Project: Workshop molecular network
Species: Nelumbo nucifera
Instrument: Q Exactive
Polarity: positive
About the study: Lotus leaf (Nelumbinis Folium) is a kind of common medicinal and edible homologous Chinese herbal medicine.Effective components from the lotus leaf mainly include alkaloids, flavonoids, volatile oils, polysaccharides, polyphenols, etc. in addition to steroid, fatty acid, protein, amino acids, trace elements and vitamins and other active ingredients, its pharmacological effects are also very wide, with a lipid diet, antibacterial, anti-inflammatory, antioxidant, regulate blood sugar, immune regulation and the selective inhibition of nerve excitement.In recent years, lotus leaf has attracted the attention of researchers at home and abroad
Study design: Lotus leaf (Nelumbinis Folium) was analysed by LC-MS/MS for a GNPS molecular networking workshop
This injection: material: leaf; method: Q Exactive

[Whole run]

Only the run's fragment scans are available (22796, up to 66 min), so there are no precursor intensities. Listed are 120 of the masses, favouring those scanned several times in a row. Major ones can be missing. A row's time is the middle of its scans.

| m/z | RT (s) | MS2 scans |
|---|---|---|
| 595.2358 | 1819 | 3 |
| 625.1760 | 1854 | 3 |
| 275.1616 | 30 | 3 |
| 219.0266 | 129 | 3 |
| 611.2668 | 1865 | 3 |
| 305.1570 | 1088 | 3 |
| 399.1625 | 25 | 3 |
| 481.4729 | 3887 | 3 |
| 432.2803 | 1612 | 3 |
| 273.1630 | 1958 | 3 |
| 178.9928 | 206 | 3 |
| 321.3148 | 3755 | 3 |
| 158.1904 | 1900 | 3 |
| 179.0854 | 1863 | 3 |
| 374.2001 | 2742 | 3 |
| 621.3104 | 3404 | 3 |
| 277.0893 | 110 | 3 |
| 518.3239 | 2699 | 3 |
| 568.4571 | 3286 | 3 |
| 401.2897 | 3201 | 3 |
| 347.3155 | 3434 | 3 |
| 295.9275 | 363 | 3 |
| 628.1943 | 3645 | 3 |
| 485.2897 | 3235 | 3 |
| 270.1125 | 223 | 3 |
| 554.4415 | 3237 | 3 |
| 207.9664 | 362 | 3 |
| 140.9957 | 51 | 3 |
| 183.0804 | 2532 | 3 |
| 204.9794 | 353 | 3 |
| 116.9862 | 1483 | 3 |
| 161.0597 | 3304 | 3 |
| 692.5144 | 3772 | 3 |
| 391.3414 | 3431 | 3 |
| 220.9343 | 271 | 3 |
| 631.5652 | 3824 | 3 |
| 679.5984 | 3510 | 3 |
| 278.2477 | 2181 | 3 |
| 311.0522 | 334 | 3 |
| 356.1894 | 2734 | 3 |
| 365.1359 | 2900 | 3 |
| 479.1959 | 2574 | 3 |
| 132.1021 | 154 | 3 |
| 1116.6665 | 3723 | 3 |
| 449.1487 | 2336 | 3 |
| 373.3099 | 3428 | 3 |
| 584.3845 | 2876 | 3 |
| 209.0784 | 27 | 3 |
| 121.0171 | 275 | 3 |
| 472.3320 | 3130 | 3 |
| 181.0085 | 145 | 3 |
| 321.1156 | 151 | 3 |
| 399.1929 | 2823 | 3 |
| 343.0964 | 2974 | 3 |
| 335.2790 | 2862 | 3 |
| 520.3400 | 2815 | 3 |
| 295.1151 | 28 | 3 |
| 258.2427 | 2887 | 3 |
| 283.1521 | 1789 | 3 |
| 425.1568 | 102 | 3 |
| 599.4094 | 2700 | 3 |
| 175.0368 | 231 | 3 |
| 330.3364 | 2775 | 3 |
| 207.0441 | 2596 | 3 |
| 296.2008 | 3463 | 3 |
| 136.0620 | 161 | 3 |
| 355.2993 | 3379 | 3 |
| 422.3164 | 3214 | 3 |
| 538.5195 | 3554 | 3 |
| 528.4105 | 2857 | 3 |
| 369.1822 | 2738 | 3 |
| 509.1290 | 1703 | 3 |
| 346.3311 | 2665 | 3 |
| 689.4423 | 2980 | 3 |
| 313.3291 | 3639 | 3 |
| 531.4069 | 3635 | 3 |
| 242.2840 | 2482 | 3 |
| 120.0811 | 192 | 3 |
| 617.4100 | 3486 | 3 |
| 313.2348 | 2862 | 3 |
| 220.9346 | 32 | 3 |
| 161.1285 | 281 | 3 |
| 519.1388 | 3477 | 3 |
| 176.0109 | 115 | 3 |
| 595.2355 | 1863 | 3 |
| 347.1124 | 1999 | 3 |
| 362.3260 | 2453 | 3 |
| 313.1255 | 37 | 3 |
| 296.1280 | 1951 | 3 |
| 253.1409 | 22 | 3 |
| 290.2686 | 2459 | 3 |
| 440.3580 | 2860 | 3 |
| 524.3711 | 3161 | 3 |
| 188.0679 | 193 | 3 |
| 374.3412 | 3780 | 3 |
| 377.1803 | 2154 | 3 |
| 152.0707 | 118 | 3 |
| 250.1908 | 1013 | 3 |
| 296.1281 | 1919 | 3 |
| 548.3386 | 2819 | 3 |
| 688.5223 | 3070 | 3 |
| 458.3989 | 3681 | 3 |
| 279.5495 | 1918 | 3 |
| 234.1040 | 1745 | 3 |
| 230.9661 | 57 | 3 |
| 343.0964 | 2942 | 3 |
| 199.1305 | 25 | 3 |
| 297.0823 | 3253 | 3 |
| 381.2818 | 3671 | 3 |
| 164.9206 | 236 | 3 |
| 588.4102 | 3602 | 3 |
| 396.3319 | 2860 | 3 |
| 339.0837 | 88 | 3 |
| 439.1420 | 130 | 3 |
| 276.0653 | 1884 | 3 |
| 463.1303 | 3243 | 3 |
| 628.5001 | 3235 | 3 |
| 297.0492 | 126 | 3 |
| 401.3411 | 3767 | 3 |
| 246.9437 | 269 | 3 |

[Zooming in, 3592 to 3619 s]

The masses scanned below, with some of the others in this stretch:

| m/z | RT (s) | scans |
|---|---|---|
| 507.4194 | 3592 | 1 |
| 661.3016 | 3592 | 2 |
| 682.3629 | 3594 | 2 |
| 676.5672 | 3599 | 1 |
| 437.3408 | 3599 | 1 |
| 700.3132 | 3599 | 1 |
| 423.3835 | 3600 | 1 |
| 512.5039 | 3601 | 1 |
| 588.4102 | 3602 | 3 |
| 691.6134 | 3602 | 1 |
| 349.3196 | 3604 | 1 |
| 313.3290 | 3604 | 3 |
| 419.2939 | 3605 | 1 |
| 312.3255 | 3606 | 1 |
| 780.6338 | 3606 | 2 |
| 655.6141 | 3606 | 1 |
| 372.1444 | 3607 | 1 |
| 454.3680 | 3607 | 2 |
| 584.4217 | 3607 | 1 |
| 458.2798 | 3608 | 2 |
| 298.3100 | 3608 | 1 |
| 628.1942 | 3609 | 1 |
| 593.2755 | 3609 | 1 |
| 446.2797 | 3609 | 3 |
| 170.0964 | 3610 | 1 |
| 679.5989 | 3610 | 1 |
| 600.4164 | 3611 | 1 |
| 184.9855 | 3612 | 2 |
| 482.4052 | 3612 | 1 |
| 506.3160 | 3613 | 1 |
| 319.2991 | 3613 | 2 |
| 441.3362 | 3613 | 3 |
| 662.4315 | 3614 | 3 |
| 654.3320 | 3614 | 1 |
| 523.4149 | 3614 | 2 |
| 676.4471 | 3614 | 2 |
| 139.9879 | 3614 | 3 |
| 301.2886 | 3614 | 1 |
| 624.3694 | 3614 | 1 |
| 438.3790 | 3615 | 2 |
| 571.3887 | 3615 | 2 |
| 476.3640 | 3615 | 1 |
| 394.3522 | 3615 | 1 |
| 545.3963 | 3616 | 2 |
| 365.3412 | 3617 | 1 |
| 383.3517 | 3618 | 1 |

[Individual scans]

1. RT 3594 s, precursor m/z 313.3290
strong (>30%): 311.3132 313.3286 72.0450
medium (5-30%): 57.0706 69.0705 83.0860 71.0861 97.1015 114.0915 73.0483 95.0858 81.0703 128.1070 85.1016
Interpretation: Small ions: 97.1015 C7H13+, 95.0858 C7H11+, 85.1016 C6H13+, 83.0860 C6H11+, 81.0703 C6H9+, 72.0450 C3H6NO+, 69.0705 C5H9+.

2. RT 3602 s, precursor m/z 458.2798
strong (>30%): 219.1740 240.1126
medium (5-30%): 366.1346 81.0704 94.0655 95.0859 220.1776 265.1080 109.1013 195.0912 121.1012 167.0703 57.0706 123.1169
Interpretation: Small ions: 123.1169 C9H15+, 121.1012 C9H13+, 109.1013 C8H13+, 95.0859 C7H11+, 94.0655 C6H8N+, 81.0704 C6H9+.

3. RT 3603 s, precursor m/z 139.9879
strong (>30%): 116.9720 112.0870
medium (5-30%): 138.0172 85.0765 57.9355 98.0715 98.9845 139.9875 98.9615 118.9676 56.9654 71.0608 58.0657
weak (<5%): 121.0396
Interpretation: Unknown.

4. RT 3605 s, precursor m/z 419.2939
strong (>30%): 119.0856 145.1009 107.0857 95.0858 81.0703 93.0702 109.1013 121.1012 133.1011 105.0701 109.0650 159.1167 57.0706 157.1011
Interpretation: Ion formula probably C29H39O2+. (p = 0.78).
Fragment ions:
m/z 159.1167 C12H15+
m/z 157.1011 C12H13+
m/z 145.1009 C11H13+
m/z 133.1011 C10H13+
m/z 121.1012 C9H13+
m/z 119.0856 C9H11+
m/z 109.1013 C8H13+
m/z 109.0650 C7H9O+
m/z 107.0857 C8H11+
m/z 105.0701 C8H9+
m/z 95.0858 C7H11+
m/z 93.0702 C7H9+
m/z 81.0703 C6H9+
m/z 57.0706 C4H9+

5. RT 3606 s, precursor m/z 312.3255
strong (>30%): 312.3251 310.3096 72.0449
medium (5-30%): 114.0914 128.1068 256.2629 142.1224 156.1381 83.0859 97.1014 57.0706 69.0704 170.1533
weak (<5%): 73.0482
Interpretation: Ion formula probably C20H42NO+. (p = 0.55).
Fragment ions:
m/z 312.3251 C20H42NO+ (precursor)
m/z 256.2629 C16H34NO+ (loss of C4H8)
m/z 170.1533 C10H20NO+
m/z 156.1381 C9H18NO+
m/z 142.1224 C8H16NO+
m/z 128.1068 C7H14NO+
m/z 114.0914 C6H12NO+
m/z 97.1014 C7H13+
m/z 83.0859 C6H11+
m/z 72.0449 C3H6NO+
m/z 69.0704 C5H9+
m/z 57.0706 C4H9+

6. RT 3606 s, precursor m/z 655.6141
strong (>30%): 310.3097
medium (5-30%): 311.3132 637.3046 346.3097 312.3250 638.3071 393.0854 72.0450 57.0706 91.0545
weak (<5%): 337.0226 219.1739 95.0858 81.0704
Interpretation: Small ions: 91.0545 C7H7+, 72.0450 C3H6NO+.

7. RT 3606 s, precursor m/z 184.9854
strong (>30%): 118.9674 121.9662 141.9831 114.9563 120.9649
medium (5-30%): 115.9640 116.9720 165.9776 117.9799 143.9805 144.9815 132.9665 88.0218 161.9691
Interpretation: Reads as inorganic or metal-containing ion. (p = 0.80)

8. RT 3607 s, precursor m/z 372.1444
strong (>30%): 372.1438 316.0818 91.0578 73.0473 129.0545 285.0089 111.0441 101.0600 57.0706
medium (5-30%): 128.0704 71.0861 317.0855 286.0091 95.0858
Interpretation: Neutral losses: C4H8 to 316.0818. Small ions: 129.0545 C6H9O3+, 128.0704 C6H10NO2+, 111.0441 C6H7O2+, 101.0600 C5H9O2+, 95.0858 C7H11+, 71.0861 C5H11+.

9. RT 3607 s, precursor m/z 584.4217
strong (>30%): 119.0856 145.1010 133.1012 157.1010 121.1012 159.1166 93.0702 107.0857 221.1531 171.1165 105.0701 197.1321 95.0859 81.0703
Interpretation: Small ions: 171.1165 C13H15+, 159.1166 C12H15+, 157.1010 C12H13+, 145.1010 C11H13+, 133.1012 C10H13+, 121.1012 C9H13+, 119.0856 C9H11+, 107.0857 C8H11+, 105.0701 C8H9+, 95.0859 C7H11+, 93.0702 C7H9+, 81.0703 C6H9+.

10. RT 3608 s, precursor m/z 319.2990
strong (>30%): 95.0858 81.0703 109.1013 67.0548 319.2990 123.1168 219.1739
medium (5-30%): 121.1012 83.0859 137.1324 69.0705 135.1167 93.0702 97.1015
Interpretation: The ion is C22H39O+. (p = 1.00). Likely class: Fatty Acyls.
Fragment ions:
m/z 319.2990 C22H39O+ (precursor)
m/z 219.1739 C15H23O+
m/z 137.1324 C10H17+
m/z 135.1167 C10H15+
m/z 123.1168 C9H15+
m/z 121.1012 C9H13+
m/z 109.1013 C8H13+
m/z 97.1015 C7H13+
m/z 95.0858 C7H11+
m/z 93.0702 C7H9+
m/z 83.0859 C6H11+
m/z 81.0703 C6H9+
m/z 69.0705 C5H9+
m/z 67.0548 C5H7+

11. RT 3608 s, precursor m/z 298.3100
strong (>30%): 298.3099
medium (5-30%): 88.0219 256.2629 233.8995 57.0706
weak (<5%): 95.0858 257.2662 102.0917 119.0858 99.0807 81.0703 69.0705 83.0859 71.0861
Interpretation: Ion formula probably C19H40NO+. (p = 0.58).
Chance of each structure for C19H39NO [M+H]+:
10% Hexadecanoic acid propylamide, CCCCCCCCCCCCCCCC(=O)NCCC
4% Palmitoylisopropylamide, CCCCCCCCCCCCCCCC(=O)NC(C)C
86% other
Fragment ions:
m/z 298.3099 C19H40NO+ (precursor)
m/z 256.2629 C16H34NO+ (loss of C3H6)
m/z 102.0917 C5H12NO+
m/z 99.0807 C6H11O+
m/z 95.0858 C7H11+
m/z 83.0859 C6H11+
m/z 81.0703 C6H9+
m/z 71.0861 C5H11+
m/z 69.0705 C5H9+
m/z 57.0706 C4H9+

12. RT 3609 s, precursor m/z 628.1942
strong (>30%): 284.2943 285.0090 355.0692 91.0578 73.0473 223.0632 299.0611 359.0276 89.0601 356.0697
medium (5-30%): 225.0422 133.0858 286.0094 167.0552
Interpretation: Reads as siloxane background ion. (p = 0.95)

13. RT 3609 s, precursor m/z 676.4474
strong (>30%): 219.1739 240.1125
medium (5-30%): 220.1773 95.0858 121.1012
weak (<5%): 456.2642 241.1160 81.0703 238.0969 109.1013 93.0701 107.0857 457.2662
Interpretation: Small ions: 121.1012 C9H13+, 95.0858 C7H11+.

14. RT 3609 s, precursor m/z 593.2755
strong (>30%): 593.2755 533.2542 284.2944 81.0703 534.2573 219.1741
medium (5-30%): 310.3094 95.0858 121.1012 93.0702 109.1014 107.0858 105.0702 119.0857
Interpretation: Neutral losses: C2H4O2 to 533.2542. Small ions: 121.1012 C9H13+, 119.0857 C9H11+, 109.1014 C8H13+, 107.0858 C8H11+, 105.0702 C8H9+, 95.0858 C7H11+, 93.0702 C7H9+, 81.0703 C6H9+.

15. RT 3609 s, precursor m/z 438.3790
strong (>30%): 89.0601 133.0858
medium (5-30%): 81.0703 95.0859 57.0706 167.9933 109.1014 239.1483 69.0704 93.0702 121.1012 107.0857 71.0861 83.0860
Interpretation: Ion C23H52NO6+, likely [M+NH4]+ of C23H48O6; structure open. (p = 0.91). Likely class: Organooxygen compounds. A better scan would help confirm this.
Chance of each structure for C23H48O6 [M+NH4]+:
26% 2-[2-[2-[2-(2-tridecoxyethoxy)ethoxy]ethoxy]ethoxy]ethanol, CCCCCCCCCCCCCOCCOCCOCCOCCOCCO
74% other
Fragment ions:
m/z 239.1483 C10H23O6+
m/z 121.1012 C9H13+
m/z 109.1014 C8H13+
m/z 107.0857 C8H11+
m/z 95.0859 C7H11+
m/z 93.0702 C7H9+
m/z 83.0860 C6H11+
m/z 81.0703 C6H9+
m/z 71.0861 C5H11+
m/z 69.0704 C5H9+
m/z 57.0706 C4H9+

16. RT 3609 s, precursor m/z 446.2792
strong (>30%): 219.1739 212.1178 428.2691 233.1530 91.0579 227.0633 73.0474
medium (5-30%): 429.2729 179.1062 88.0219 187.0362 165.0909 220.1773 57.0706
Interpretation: Neutral losses: H2O to 428.2691.

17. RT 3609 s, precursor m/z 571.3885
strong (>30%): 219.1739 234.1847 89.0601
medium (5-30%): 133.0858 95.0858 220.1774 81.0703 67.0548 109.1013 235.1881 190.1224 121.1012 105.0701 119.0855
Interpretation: Small ions: 133.0858 C6H13O3+, 121.1012 C9H13+, 119.0855 C9H11+, 109.1013 C8H13+, 105.0701 C8H9+, 95.0858 C7H11+, 89.0601 C4H9O2+, 81.0703 C6H9+, 67.0548 C5H7+. Commonly read as 133.0858 (polyethylene glycol unit), 89.0601 (polyethylene glycol unit), though other structures fit.

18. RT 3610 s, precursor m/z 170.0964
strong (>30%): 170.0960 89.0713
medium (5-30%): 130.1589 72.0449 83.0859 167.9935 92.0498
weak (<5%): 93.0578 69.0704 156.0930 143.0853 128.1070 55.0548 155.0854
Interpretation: The ion is C12H12N+.

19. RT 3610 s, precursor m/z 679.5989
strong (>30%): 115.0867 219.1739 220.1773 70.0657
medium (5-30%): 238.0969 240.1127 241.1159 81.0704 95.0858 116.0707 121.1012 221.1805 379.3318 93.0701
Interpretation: [M+H]+ of C41H78N2O5; a weak lead is CCCCCCCCC=CCCCCCCCC(=O)OC(CCCCCCCCC)CCCCCCCC(=O)NC(CCCN)C(=O)O or something close to it. (p = 0.52). Likely class: Carboxylic acids and derivatives.
Fragment ions:
m/z 379.3318 C23H43N2O2+
m/z 219.1739 C15H23O+
m/z 121.1012 C9H13+
m/z 116.0707 C5H10NO2+
m/z 115.0867 C5H11N2O+
m/z 95.0858 C7H11+
m/z 93.0701 C7H9+
m/z 81.0704 C6H9+
m/z 70.0657 C4H8N+

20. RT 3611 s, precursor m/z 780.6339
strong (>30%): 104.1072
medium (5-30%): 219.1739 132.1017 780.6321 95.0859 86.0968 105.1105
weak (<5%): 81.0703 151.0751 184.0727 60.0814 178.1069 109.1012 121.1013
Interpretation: Ion formula probably C46H86NO8+.
Fragment ions:
m/z 780.6321 C46H86NO8+ (precursor)
m/z 219.1739 C15H23O+
m/z 178.1069 C7H16NO4+
m/z 151.0751 C9H11O2+
m/z 132.1017 C6H14NO2+
m/z 104.1072 C5H14NO+
m/z 95.0859 C7H11+
m/z 86.0968 C5H12N+
m/z 81.0703 C6H9+
m/z 60.0814 C3H10N+

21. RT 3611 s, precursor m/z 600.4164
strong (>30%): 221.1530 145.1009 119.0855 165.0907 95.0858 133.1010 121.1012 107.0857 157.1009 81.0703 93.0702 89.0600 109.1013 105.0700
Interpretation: Small ions: 157.1009 C12H13+, 145.1009 C11H13+, 133.1010 C10H13+, 121.1012 C9H13+, 119.0855 C9H11+, 109.1013 C8H13+, 107.0857 C8H11+, 105.0700 C8H9+, 95.0858 C7H11+, 93.0702 C7H9+, 89.0600 C4H9O2+, 81.0703 C6H9+. Commonly read as 89.0600 (polyethylene glycol unit), though other structures fit.

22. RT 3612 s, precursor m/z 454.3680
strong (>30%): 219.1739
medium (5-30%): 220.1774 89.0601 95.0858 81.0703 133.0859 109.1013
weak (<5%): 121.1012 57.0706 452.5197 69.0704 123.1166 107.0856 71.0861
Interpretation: Ion formula probably C30H48NO2+. (p = 0.51).
Fragment ions:
m/z 219.1739 C15H23O+
m/z 121.1012 C9H13+
m/z 109.1013 C8H13+
m/z 95.0858 C7H11+
m/z 81.0703 C6H9+
m/z 69.0704 C5H9+
m/z 57.0706 C4H9+

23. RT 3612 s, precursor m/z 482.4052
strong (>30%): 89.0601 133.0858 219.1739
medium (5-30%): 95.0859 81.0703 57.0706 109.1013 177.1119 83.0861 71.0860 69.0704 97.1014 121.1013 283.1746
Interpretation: Small ions: 133.0858 C6H13O3+, 121.1013 C9H13+, 109.1013 C8H13+, 97.1014 C7H13+, 95.0859 C7H11+, 89.0601 C4H9O2+, 83.0861 C6H11+, 81.0703 C6H9+, 71.0860 C5H11+, 69.0704 C5H9+. Commonly read as 133.0858 (polyethylene glycol unit), 89.0601 (polyethylene glycol unit), though other structures fit.

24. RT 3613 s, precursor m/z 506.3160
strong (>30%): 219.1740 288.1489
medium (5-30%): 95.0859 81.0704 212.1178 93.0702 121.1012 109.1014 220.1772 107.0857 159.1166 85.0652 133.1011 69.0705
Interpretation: Small ions: 159.1166 C12H15+, 133.1011 C10H13+, 121.1012 C9H13+, 109.1014 C8H13+, 107.0857 C8H11+, 95.0859 C7H11+, 93.0702 C7H9+, 85.0652 C5H9O+, 81.0704 C6H9+.

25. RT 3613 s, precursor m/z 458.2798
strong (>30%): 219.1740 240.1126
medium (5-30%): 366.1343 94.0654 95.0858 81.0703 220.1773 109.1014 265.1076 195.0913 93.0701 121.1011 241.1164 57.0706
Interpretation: Small ions: 121.1011 C9H13+, 109.1014 C8H13+, 95.0858 C7H11+, 94.0654 C6H8N+, 93.0701 C7H9+, 81.0703 C6H9+.

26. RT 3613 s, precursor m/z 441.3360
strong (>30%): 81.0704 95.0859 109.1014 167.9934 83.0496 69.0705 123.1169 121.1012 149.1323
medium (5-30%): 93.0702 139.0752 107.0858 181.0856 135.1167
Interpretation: The ion is C29H45O3+. (p = 0.99).
Fragment ions:
m/z 181.0856 C10H13O3+
m/z 149.1323 C11H17+
m/z 139.0752 C8H11O2+
m/z 135.1167 C10H15+
m/z 123.1169 C9H15+
m/z 121.1012 C9H13+
m/z 109.1014 C8H13+
m/z 107.0858 C8H11+
m/z 95.0859 C7H11+
m/z 93.0702 C7H9+
m/z 83.0496 C5H7O+
m/z 81.0704 C6H9+
m/z 69.0705 C5H9+

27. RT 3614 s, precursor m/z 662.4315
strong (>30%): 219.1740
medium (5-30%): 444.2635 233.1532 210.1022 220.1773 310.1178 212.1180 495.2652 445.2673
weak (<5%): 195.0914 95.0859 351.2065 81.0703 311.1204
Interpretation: Ion formula probably C30H64NO14+. This spectrum alone may not be enough to confirm it. (p = 0.64).
Chance of each structure for C30H60O14 [M+NH4]+:
10% C=CCOCCOCCOCCOCCOCCOCCOCCOCCOCCOCCOCCOCCOCCOC
90% other
Fragment ions:
m/z 233.1532 C15H21O2+
m/z 219.1740 C15H23O+
m/z 95.0859 C7H11+

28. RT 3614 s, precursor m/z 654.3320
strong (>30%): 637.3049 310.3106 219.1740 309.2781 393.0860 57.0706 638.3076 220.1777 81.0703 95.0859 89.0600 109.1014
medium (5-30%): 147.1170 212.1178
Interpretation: Neutral losses: NH3 to 637.3049. Small ions: 147.1170 C11H15+, 109.1014 C8H13+, 95.0859 C7H11+, 89.0600 C4H9O2+, 81.0703 C6H9+. Commonly read as 89.0600 (polyethylene glycol unit), though other structures fit.

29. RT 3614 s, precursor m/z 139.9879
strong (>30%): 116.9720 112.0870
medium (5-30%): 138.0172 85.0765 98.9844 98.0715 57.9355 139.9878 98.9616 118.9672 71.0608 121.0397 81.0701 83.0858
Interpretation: Unassigned.

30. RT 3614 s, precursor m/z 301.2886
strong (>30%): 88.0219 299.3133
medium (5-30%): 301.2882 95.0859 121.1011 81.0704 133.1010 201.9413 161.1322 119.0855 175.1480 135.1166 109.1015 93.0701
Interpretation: The ion is C22H37+. This ion alone may not settle the call. (p = 0.96).
Fragment ions:
m/z 301.2882 C22H37+ (precursor)
m/z 175.1480 C13H19+
m/z 161.1322 C12H17+
m/z 135.1166 C10H15+
m/z 133.1010 C10H13+
m/z 121.1011 C9H13+
m/z 119.0855 C9H11+
m/z 109.1015 C8H13+
m/z 95.0859 C7H11+
m/z 93.0701 C7H9+
m/z 81.0704 C6H9+

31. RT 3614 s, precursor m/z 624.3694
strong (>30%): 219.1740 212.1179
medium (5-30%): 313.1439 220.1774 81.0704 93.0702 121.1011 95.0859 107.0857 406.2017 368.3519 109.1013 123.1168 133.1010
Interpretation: Small ions: 133.1010 C10H13+, 123.1168 C9H15+, 121.1011 C9H13+, 109.1013 C8H13+, 107.0857 C8H11+, 95.0859 C7H11+, 93.0702 C7H9+, 81.0704 C6H9+.

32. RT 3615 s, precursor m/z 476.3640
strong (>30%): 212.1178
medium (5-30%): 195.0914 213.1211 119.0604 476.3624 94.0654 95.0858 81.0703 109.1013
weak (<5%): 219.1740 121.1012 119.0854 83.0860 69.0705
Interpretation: Ion formula probably C31H46N3O+. (p = 0.58).
Fragment ions:
m/z 476.3624 C31H46N3O+ (precursor)
m/z 219.1740 C15H23O+
m/z 212.1178 C13H14N3+
m/z 195.0914 C13H11N2+
m/z 121.1012 C9H13+
m/z 119.0604 C7H7N2+
m/z 109.1013 C8H13+
m/z 95.0858 C7H11+
m/z 94.0654 C6H8N+
m/z 81.0703 C6H9+

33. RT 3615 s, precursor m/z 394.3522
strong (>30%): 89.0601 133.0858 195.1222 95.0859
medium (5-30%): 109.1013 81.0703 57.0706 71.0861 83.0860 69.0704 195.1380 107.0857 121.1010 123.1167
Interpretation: Small ions: 133.0858 C6H13O3+, 123.1167 C9H15+, 121.1010 C9H13+, 109.1013 C8H13+, 107.0857 C8H11+, 95.0859 C7H11+, 89.0601 C4H9O2+, 83.0860 C6H11+, 81.0703 C6H9+, 71.0861 C5H11+, 69.0704 C5H9+. Commonly read as 133.0858 (polyethylene glycol unit), 89.0601 (polyethylene glycol unit), though other structures fit.

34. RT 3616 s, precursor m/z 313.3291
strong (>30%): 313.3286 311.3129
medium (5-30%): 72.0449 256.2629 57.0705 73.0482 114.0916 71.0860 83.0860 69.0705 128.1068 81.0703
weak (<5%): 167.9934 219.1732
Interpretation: Small ions: 83.0860 C6H11+, 81.0703 C6H9+, 72.0449 C3H6NO+, 71.0860 C5H11+, 69.0705 C5H9+.

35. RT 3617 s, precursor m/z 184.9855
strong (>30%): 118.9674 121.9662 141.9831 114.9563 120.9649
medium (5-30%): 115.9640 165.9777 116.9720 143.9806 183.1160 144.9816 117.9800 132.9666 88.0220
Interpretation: Reads as inorganic or metal-containing ion. (p = 0.80)

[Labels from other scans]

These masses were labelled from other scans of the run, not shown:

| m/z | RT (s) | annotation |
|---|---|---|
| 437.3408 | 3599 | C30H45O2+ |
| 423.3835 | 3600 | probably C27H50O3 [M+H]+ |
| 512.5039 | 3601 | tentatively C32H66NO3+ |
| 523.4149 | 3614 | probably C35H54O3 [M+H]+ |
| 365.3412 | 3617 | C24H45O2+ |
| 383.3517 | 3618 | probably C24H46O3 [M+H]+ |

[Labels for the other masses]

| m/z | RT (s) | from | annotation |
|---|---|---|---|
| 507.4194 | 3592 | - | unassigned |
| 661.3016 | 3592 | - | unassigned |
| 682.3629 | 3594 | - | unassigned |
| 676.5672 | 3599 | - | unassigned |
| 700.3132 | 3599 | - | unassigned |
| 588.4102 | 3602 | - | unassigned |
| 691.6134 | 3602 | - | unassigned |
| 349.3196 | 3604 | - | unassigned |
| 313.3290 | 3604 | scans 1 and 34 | unassigned |
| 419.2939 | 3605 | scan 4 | tentatively C29H39O2+ |
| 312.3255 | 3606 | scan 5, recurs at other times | tentatively C20H42NO+ (perhaps background, or a peak's tail) |
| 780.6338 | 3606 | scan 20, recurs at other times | tentatively C46H86NO8+ (perhaps background, or a peak's tail) |
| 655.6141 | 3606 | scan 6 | unassigned |
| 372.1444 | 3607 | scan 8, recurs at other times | unassigned (perhaps background, or a peak's tail) |
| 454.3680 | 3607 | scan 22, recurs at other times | tentatively C30H48NO2+ (perhaps background, or a peak's tail) |
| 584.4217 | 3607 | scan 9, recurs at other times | unassigned (perhaps background, or a peak's tail) |
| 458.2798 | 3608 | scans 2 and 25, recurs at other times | unassigned (perhaps background, or a peak's tail) |
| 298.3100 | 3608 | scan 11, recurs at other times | tentatively C19H40NO+ (perhaps background, or a peak's tail) |
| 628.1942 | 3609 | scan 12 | probably a siloxane background ion |
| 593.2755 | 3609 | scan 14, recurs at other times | unassigned (perhaps background, or a peak's tail) |
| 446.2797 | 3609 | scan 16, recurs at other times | unassigned (perhaps background, or a peak's tail) |
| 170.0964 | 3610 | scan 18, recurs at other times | probably C12H12N+ (perhaps background, or a peak's tail) |
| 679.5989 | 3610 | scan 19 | tentatively CCCCCCCCC=CCCCCCCCC(=O)OC(CCCCCCCCC)CCCCCCCC(=O)NC(CCCN)C(=O)O or an isomer, C41H78N2O5 [M+H]+ |
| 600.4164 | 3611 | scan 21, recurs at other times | unassigned (perhaps background, or a peak's tail) |
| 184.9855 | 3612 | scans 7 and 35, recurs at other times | probably an inorganic or metal-containing ion (perhaps background, or a peak's tail) |
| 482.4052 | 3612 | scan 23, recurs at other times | unassigned (perhaps background, or a peak's tail) |
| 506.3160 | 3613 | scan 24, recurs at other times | unassigned (perhaps background, or a peak's tail) |
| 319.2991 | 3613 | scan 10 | C22H39O+ |
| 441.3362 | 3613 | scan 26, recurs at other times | C29H45O3+ (perhaps background, or a peak's tail) |
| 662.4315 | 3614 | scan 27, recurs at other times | tentatively C30H64NO14+ (perhaps background, or a peak's tail) |
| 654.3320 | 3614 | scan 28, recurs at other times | unassigned (perhaps background, or a peak's tail) |
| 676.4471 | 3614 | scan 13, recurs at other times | unassigned (perhaps background, or a peak's tail) |
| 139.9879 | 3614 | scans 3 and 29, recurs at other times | unassigned (perhaps background, or a peak's tail) |
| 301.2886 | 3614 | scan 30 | probably C22H37+ |
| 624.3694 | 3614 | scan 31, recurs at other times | unassigned (perhaps background, or a peak's tail) |
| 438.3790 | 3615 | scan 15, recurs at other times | probably C23H48O6 [M+NH4]+ (perhaps background, or a peak's tail) |
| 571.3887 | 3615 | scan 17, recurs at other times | unassigned (perhaps background, or a peak's tail) |
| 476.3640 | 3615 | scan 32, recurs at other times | tentatively C31H46N3O+ (perhaps background, or a peak's tail) |
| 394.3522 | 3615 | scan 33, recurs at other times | unassigned (perhaps background, or a peak's tail) |
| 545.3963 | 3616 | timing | probably [M+Na]+ of the molecule that gives 523.4149 (C35H54O3) |

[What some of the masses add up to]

- At 3614 s, 2 masses probably come from one molecule, C35H54O3: 523.4149 [M+H]+ and 545.3963 [M+Na]+.